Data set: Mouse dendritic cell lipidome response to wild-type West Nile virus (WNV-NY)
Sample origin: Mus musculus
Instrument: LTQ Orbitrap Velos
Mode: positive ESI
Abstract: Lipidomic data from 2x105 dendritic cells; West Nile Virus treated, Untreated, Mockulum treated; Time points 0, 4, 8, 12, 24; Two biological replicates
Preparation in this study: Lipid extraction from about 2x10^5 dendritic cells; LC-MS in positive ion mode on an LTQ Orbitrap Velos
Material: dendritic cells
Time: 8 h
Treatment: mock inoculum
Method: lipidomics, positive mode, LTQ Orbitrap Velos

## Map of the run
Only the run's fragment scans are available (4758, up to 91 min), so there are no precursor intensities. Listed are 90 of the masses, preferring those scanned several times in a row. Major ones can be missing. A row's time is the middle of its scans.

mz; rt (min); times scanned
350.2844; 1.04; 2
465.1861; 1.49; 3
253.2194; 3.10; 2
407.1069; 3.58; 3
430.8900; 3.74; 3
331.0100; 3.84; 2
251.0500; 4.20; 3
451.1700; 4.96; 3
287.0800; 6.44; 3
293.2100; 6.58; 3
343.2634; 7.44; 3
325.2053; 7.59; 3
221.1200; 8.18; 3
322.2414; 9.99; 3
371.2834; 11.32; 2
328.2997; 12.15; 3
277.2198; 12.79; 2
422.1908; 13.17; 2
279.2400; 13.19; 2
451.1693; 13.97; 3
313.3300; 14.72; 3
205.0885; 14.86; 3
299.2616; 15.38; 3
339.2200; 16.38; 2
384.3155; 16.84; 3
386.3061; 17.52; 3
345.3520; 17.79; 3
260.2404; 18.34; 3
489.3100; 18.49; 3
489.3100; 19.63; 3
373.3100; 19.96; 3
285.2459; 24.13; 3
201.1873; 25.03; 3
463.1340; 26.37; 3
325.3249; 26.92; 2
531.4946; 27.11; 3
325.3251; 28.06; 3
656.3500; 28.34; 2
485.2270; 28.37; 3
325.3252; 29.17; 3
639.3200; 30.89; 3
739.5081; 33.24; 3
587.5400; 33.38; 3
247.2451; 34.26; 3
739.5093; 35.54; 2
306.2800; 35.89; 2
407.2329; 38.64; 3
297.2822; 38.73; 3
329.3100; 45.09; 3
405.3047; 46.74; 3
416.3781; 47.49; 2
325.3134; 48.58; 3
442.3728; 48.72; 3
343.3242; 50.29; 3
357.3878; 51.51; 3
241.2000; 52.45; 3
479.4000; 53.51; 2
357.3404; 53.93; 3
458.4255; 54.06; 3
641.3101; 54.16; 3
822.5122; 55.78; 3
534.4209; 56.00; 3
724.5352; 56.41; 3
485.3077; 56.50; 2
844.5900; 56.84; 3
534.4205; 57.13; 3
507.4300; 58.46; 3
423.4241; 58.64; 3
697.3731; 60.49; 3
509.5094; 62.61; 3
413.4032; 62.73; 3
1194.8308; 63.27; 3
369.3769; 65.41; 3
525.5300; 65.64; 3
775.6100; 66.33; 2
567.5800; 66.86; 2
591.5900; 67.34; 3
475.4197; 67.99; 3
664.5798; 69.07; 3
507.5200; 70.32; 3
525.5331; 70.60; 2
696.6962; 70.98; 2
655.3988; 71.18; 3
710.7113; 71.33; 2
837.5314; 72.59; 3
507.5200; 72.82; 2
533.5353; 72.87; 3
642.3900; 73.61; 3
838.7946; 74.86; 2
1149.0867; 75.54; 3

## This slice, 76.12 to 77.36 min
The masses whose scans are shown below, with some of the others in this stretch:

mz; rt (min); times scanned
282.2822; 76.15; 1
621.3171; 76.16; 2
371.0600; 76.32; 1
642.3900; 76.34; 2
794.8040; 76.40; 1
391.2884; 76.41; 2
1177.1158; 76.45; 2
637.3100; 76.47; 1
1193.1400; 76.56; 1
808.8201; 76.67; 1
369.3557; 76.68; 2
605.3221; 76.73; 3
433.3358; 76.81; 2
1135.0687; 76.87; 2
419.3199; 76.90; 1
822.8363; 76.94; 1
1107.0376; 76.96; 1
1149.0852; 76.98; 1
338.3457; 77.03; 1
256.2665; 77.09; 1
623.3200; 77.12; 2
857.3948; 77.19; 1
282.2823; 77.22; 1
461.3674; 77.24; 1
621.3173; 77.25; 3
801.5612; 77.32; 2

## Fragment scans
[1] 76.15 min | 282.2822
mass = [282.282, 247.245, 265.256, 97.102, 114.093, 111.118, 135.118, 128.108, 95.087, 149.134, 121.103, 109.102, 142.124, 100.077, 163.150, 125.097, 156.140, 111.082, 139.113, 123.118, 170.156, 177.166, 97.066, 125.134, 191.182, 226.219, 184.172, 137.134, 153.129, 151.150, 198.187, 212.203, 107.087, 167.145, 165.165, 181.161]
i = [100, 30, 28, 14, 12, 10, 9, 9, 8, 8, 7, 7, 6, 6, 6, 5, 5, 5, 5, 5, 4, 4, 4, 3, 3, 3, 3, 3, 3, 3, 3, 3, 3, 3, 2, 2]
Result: Tentatively the lipid FA 18:1 amide (C18H35NO, [M+H]+).
Peaks:
  282.282 precursor
  265.256 C18H33O+ (NH3 lost)
  247.245 C18H31+ (H2O + NH3 lost)
  226.219 C14H28NO+ (C4H8 lost)
  212.203 C13H26NO+ (C5H10 lost)
  198.187 C12H24NO+ (C6H12 lost)
  184.172 C11H22NO+ (C7H14 lost)
  181.161 C12H21O+
  170.156 C10H20NO+
  167.145 C11H19O+
  165.165 C12H21+
  156.140 C9H18NO+
  153.129 C10H17O+
  151.150 C11H19+
  149.134 C11H17+
  142.124 C8H16NO+
  139.113 C9H15O+
  137.134 C10H17+
  135.118 C10H15+
  128.108 C7H14NO+
  125.134 C9H17+
  125.097 C8H13O+
  123.118 C9H15+
  121.103 C9H13+
  114.093 C6H12NO+
  111.118 C8H15+
  111.082 C7H11O+
  109.102 C8H13+
  107.087 C8H11+
  100.077 C5H10NO+
  97.102 C7H13+
  97.066 C6H9O+
  95.087 C7H11+

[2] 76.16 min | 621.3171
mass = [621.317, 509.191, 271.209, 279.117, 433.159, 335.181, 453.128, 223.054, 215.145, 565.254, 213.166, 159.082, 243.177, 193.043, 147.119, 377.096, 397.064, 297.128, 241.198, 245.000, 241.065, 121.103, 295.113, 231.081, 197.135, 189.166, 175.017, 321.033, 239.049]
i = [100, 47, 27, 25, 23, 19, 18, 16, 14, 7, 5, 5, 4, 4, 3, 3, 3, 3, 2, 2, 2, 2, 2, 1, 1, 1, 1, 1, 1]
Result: C33H51O7P2+; most likely C33H50O7P2 as [M+H]+. No structure assigned.
Peaks:
  621.317 precursor
  565.254 C29H43O7P2+ (C4H8 lost)
  509.191 C25H35O7P2+
  453.128 C21H27O7P2+
  433.159 C19H31O7P2+
  397.064 C17H19O7P2+
  377.096 C15H23O7P2+
  271.209 C19H27O+
  243.177 C17H23O+
  241.198 C18H25+
  223.054 C11H12O3P+
  215.145 C15H19O+
  213.166 C16H21+
  159.082 C11H11O+
  147.119 C11H15+

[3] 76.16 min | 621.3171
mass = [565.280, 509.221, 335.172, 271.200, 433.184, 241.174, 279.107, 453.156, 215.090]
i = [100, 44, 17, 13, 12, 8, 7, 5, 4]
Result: The ion is C33H51O7P2+. A better scan would help confirm this.

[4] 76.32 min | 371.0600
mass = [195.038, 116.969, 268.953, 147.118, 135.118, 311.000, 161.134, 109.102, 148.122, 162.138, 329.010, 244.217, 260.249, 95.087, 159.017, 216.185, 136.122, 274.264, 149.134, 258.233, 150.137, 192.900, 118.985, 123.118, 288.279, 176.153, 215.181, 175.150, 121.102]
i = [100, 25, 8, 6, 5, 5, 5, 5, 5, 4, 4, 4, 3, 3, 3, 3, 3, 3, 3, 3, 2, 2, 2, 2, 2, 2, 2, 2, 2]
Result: Reads as metal adduct ion. A better scan would help confirm this.

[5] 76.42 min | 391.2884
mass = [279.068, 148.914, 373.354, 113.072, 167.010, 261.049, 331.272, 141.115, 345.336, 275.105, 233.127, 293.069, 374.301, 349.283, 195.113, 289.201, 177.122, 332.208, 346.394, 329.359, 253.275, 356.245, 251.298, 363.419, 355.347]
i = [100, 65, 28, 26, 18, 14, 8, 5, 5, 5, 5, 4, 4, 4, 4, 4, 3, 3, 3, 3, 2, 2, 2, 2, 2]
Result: Ion formula probably C24H39O4+. A better scan would help confirm this. Some main peaks are unassigned, so the spectrum may be mixed.

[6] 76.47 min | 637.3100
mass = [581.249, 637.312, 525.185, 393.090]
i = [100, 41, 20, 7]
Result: Neutral losses: C4H8 to 581.249. Tentative formulas, best first: C29H49O15+ 0.39. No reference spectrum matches.

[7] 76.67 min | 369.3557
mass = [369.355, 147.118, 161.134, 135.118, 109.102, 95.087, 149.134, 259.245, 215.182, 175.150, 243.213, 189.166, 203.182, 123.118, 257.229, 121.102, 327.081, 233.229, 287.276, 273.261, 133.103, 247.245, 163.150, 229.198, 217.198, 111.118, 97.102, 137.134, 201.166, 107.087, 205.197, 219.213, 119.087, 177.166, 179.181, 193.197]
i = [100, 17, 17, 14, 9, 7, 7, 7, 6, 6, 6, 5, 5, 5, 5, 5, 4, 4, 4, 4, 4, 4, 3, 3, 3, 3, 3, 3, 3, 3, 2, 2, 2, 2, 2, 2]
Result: C27H45+; most likely C27H48O2 as [M+H-2H2O]+. No structure assigned.
Peaks:
  369.355 precursor
  287.276 C21H35+ (C6H10 lost)
  273.261 C20H33+ (C7H12 lost)
  259.245 C19H31+
  257.229 C19H29+
  247.245 C18H31+
  243.213 C18H27+
  233.229 C17H29+
  229.198 C17H25+
  219.213 C16H27+
  217.198 C16H25+
  215.182 C16H23+
  205.197 C15H25+
  203.182 C15H23+
  201.166 C15H21+
  193.197 C14H25+
  189.166 C14H21+
  179.181 C13H23+
  177.166 C13H21+
  175.150 C13H19+
  163.150 C12H19+
  161.134 C12H17+
  149.134 C11H17+
  147.118 C11H15+
  137.134 C10H17+
  135.118 C10H15+
  133.103 C10H13+
  123.118 C9H15+
  121.102 C9H13+
  119.087 C9H11+
  111.118 C8H15+
  109.102 C8H13+
  107.087 C8H11+
  97.102 C7H13+
  95.087 C7H11+
Structure candidates for C27H48O2 [M+H-2H2O]+, most likely first:
  0.13 5-beta-cholestan-3-beta,6-beta-diol, CC(C)CCCC(C)C1CCC2C3CC(O)C4CC(O)CCC4(C)C3CCC12C
  0.06 CC(C)CCCC(C)C1CCC2C3CCC4CC(O)CC(O)C4(C)C3CCC12C
  0.05 5beta-cholestane-3alpha,7alpha-diol, CC(C)CCCC(C)C1CCC2C3C(O)CC4CC(O)CCC4(C)C3CCC12C
  0.05 5alpha-Hydroxycholesterol, CC(C)CCCC(C)C1CCC2C3CCC4(O)CC(O)CCC4(C)C3CCC12C
  0.71 something else

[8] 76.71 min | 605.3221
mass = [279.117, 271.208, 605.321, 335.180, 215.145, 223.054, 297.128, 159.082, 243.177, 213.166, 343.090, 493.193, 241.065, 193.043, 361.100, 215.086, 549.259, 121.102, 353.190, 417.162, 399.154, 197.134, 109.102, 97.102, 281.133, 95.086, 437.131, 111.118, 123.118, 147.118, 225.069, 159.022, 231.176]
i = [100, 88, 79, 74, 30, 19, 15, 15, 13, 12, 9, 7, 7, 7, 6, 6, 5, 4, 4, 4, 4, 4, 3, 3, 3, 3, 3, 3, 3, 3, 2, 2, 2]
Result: Bis (2,4-di-tert-butylphenyl) pentaerythritol diphosphite, CC(C)(C)c1ccc(OP2OCC3(CO2)COP(Oc2ccc(C(C)(C)C)cc2C(C)(C)C)OC3)c(C(C)(C)C)c1 or a close isomer (C33H50O6P2, [M+H]+).
Peaks:
  605.321 precursor
  549.259 C29H43O6P2+ (C4H8 lost)
  493.193 C25H35O6P2+
  361.100 C15H23O6P2+
  343.090 C15H21O5P2+
  271.208 C19H27O+
  243.177 C17H23O+
  215.145 C15H19O+
  213.166 C16H21+
  159.082 C11H11O+
  121.102 C9H13+
Structure candidates for C33H50O6P2 [M+H]+, most likely first:
  0.38 Bis (2,4-di-tert-butylphenyl) pentaerythritol diphosphite, CC(C)(C)c1ccc(OP2OCC3(CO2)COP(Oc2ccc(C(C)(C)C)cc2C(C)(C)C)OC3)c(C(C)(C)C)c1
  0.62 something else

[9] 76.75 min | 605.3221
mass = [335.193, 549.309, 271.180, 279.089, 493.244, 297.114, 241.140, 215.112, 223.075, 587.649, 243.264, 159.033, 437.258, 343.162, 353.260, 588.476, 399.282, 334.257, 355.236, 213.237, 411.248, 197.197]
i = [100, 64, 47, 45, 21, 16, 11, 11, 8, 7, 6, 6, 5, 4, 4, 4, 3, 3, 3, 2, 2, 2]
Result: The ion is C33H51O6P2+. A better scan would help confirm this.

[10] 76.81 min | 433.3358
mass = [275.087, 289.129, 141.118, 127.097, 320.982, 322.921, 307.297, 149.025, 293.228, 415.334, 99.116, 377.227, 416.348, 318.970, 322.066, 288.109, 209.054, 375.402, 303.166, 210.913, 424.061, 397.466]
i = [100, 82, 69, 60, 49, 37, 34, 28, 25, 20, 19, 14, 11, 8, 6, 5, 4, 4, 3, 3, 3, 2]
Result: Ion formula probably C27H45O4+. A better scan would help confirm this. Some main peaks are unassigned, so the spectrum may be mixed.

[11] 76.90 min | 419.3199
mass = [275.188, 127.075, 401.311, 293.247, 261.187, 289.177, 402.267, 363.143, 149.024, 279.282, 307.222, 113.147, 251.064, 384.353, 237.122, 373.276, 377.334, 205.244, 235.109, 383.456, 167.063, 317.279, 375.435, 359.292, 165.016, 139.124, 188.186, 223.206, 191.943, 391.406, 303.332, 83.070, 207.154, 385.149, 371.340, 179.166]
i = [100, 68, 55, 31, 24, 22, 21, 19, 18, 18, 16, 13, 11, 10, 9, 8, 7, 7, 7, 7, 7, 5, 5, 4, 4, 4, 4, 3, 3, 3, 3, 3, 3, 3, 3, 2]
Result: Neutral losses: H2O to 401.311. Formula: undetermined. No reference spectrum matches.

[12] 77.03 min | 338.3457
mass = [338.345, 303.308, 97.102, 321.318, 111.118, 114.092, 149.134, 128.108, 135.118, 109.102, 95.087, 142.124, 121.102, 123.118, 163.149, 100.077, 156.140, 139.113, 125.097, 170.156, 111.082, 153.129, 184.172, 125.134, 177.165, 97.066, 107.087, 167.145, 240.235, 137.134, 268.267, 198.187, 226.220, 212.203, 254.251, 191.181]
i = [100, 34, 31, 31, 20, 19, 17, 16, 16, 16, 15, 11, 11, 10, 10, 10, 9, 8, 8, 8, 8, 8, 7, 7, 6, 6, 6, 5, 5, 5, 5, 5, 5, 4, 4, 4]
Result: C22H44NO+; most likely C22H43NO as [M+H]+. No structure assigned.
Peaks:
  338.345 precursor
  321.318 C22H41O+ (NH3 lost)
  303.308 C22H39+ (H2O + NH3 lost)
  268.267 C17H34NO+ (C5H10 lost)
  254.251 C16H32NO+ (C6H12 lost)
  240.235 C15H30NO+ (C7H14 lost)
  226.220 C14H28NO+
  212.203 C13H26NO+
  198.187 C12H24NO+
  184.172 C11H22NO+
  177.165 C13H21+
  170.156 C10H20NO+
  167.145 C11H19O+
  163.149 C12H19+
  156.140 C9H18NO+
  153.129 C10H17O+
  149.134 C11H17+
  142.124 C8H16NO+
  139.113 C9H15O+
  137.134 C10H17+
  135.118 C10H15+
  128.108 C7H14NO+
  125.134 C9H17+
  125.097 C8H13O+
  123.118 C9H15+
  121.102 C9H13+
  114.092 C6H12NO+
  111.118 C8H15+
  111.082 C7H11O+
  109.102 C8H13+
  107.087 C8H11+
  100.077 C5H10NO+
  97.102 C7H13+
  97.066 C6H9O+
  95.087 C7H11+

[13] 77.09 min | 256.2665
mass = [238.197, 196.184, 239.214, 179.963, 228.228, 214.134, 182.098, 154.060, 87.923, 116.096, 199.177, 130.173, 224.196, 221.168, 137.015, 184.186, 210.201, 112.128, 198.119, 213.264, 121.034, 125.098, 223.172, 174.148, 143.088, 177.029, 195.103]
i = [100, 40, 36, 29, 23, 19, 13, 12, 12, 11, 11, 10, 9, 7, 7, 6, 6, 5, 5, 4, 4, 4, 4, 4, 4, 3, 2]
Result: Ion formula probably C16H34NO+. Possibly formed in the source. Some main peaks are unassigned, so the spectrum may be mixed.

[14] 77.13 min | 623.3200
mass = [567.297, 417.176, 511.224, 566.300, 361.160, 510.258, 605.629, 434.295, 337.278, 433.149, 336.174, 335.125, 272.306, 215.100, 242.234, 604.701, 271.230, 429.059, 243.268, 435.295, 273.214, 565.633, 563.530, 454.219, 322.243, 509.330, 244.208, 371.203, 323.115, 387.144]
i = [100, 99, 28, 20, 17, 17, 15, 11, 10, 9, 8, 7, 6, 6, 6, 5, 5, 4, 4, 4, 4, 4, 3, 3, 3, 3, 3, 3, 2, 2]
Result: Ion formula probably C33H51O7P2+. The selected precursor is its M+2 isotope peak.

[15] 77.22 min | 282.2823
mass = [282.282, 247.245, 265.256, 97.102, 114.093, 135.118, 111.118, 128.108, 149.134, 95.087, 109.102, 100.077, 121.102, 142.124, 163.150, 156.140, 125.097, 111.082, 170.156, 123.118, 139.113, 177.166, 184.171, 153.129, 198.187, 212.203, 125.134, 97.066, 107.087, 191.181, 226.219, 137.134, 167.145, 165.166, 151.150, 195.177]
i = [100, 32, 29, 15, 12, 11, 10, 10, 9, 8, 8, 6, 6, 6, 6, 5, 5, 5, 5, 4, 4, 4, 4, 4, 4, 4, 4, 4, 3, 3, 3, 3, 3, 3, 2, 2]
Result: Tentatively the lipid FA 18:1 amide (C18H35NO, [M+H]+).
Peaks:
  282.282 precursor
  265.256 C18H33O+ (NH3 lost)
  247.245 C18H31+ (H2O + NH3 lost)
  226.219 C14H28NO+ (C4H8 lost)
  212.203 C13H26NO+ (C5H10 lost)
  198.187 C12H24NO+ (C6H12 lost)
  195.177 C13H23O+ (C5H13N lost)
  184.171 C11H22NO+ (C7H14 lost)
  170.156 C10H20NO+
  167.145 C11H19O+
  165.166 C12H21+
  156.140 C9H18NO+
  153.129 C10H17O+
  151.150 C11H19+
  149.134 C11H17+
  142.124 C8H16NO+
  139.113 C9H15O+
  137.134 C10H17+
  135.118 C10H15+
  128.108 C7H14NO+
  125.134 C9H17+
  125.097 C8H13O+
  123.118 C9H15+
  121.102 C9H13+
  114.093 C6H12NO+
  111.118 C8H15+
  111.082 C7H11O+
  109.102 C8H13+
  107.087 C8H11+
  100.077 C5H10NO+
  97.102 C7H13+
  97.066 C6H9O+
  95.087 C7H11+

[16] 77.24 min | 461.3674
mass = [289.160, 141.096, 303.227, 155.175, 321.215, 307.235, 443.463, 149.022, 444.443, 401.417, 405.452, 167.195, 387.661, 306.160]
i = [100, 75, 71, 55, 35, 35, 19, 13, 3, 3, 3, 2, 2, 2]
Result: Ion formula probably C29H49O4+. A better scan would help confirm this. Some main peaks are unassigned, so the spectrum may be mixed.

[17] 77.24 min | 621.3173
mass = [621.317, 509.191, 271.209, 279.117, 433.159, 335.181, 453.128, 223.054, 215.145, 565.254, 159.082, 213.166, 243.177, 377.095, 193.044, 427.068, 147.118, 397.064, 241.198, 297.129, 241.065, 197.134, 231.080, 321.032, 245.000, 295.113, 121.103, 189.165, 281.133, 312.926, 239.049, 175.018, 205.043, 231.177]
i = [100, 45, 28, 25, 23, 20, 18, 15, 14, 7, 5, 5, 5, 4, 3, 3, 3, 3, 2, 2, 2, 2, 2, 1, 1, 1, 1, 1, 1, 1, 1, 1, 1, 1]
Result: C33H51O7P2+; most likely C33H50O7P2 as [M+H]+. No structure assigned. Class: Benzene and substituted derivatives.
Peaks:
  621.317 precursor
  565.254 C29H43O7P2+ (C4H8 lost)
  509.191 C25H35O7P2+
  453.128 C21H27O7P2+
  433.159 C19H31O7P2+
  397.064 C17H19O7P2+
  377.095 C15H23O7P2+
  271.209 C19H27O+
  243.177 C17H23O+
  241.198 C18H25+
  215.145 C15H19O+
  213.166 C16H21+
  159.082 C11H11O+
  147.118 C11H15+

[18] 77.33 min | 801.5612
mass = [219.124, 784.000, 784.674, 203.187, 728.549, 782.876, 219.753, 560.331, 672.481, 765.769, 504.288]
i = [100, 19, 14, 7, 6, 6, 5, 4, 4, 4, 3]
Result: Likely Irganox 3114, CC(C)(C)c1cc(Cn2c(=O)n(Cc3cc(C(C)(C)C)c(O)c(C(C)(C)C)c3)c(=O)n(Cc3cc(C(C)(C)C)c(O)c(C(C)(C)C)c3)c2=O)cc(C(C)(C)C)c1O (C48H69N3O6, [M+NH4]+). A better scan would help confirm this.
Peaks:
  728.549 C46H70N3O4+ (C2H3NO2 lost)
  219.124 C10H19O5+
  203.187 C9H23N4O+
Structure candidates for C48H69N3O6 [M+NH4]+, most likely first:
  0.71 Irganox 3114, CC(C)(C)c1cc(Cn2c(=O)n(Cc3cc(C(C)(C)C)c(O)c(C(C)(C)C)c3)c(=O)n(Cc3cc(C(C)(C)C)c(O)c(C(C)(C)C)c3)c2=O)cc(C(C)(C)C)c1O
  0.29 something else

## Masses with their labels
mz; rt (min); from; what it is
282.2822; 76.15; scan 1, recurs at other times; tentatively FA 18:1 amide, C18H35NO [M+H]+, usually a lab contaminant (perhaps background, or a peak's tail)
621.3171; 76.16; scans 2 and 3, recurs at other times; probably C33H50O7P2 [M+H]+ (perhaps background, or a peak's tail)
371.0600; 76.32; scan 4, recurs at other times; probably a metal adduct ion (perhaps background, or a peak's tail)
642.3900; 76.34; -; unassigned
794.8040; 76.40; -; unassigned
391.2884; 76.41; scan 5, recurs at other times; tentatively C24H39O4+ (the spectrum may be mixed) (perhaps background, or a peak's tail)
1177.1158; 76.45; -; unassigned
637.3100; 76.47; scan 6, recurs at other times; unassigned (perhaps background, or a peak's tail)
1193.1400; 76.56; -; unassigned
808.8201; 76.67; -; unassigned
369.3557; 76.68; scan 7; probably C27H48O2 [M+H-2H2O]+
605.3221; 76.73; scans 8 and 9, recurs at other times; Bis (2,4-di-tert-butylphenyl) pentaerythritol diphosphite or an isomer, C33H50O6P2 [M+H]+, usually a lab contaminant (perhaps background, or a peak's tail)
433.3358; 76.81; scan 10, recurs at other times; tentatively C27H45O4+ (the spectrum may be mixed) (perhaps background, or a peak's tail)
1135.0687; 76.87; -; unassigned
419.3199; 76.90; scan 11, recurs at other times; unassigned (perhaps background, or a peak's tail)
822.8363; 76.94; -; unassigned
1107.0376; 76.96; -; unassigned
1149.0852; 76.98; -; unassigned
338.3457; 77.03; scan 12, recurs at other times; probably C22H43NO [M+H]+ (perhaps background, or a peak's tail)
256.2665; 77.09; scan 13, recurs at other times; tentatively C16H34NO+ (the spectrum may be mixed) (perhaps background, or a peak's tail)
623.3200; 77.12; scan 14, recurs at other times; perhaps an isotope peak of C33H51O7P2+ (perhaps background, or a peak's tail)
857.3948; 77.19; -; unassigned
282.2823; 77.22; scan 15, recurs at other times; tentatively FA 18:1 amide, C18H35NO [M+H]+, usually a lab contaminant (perhaps background, or a peak's tail)
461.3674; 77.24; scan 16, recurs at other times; tentatively C29H49O4+ (the spectrum may be mixed) (perhaps background, or a peak's tail)
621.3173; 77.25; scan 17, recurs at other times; probably C33H50O7P2 [M+H]+ (perhaps background, or a peak's tail)
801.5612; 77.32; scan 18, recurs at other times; likely Irganox 3114, C48H69N3O6 [M+NH4]+, usually a lab contaminant (perhaps background, or a peak's tail)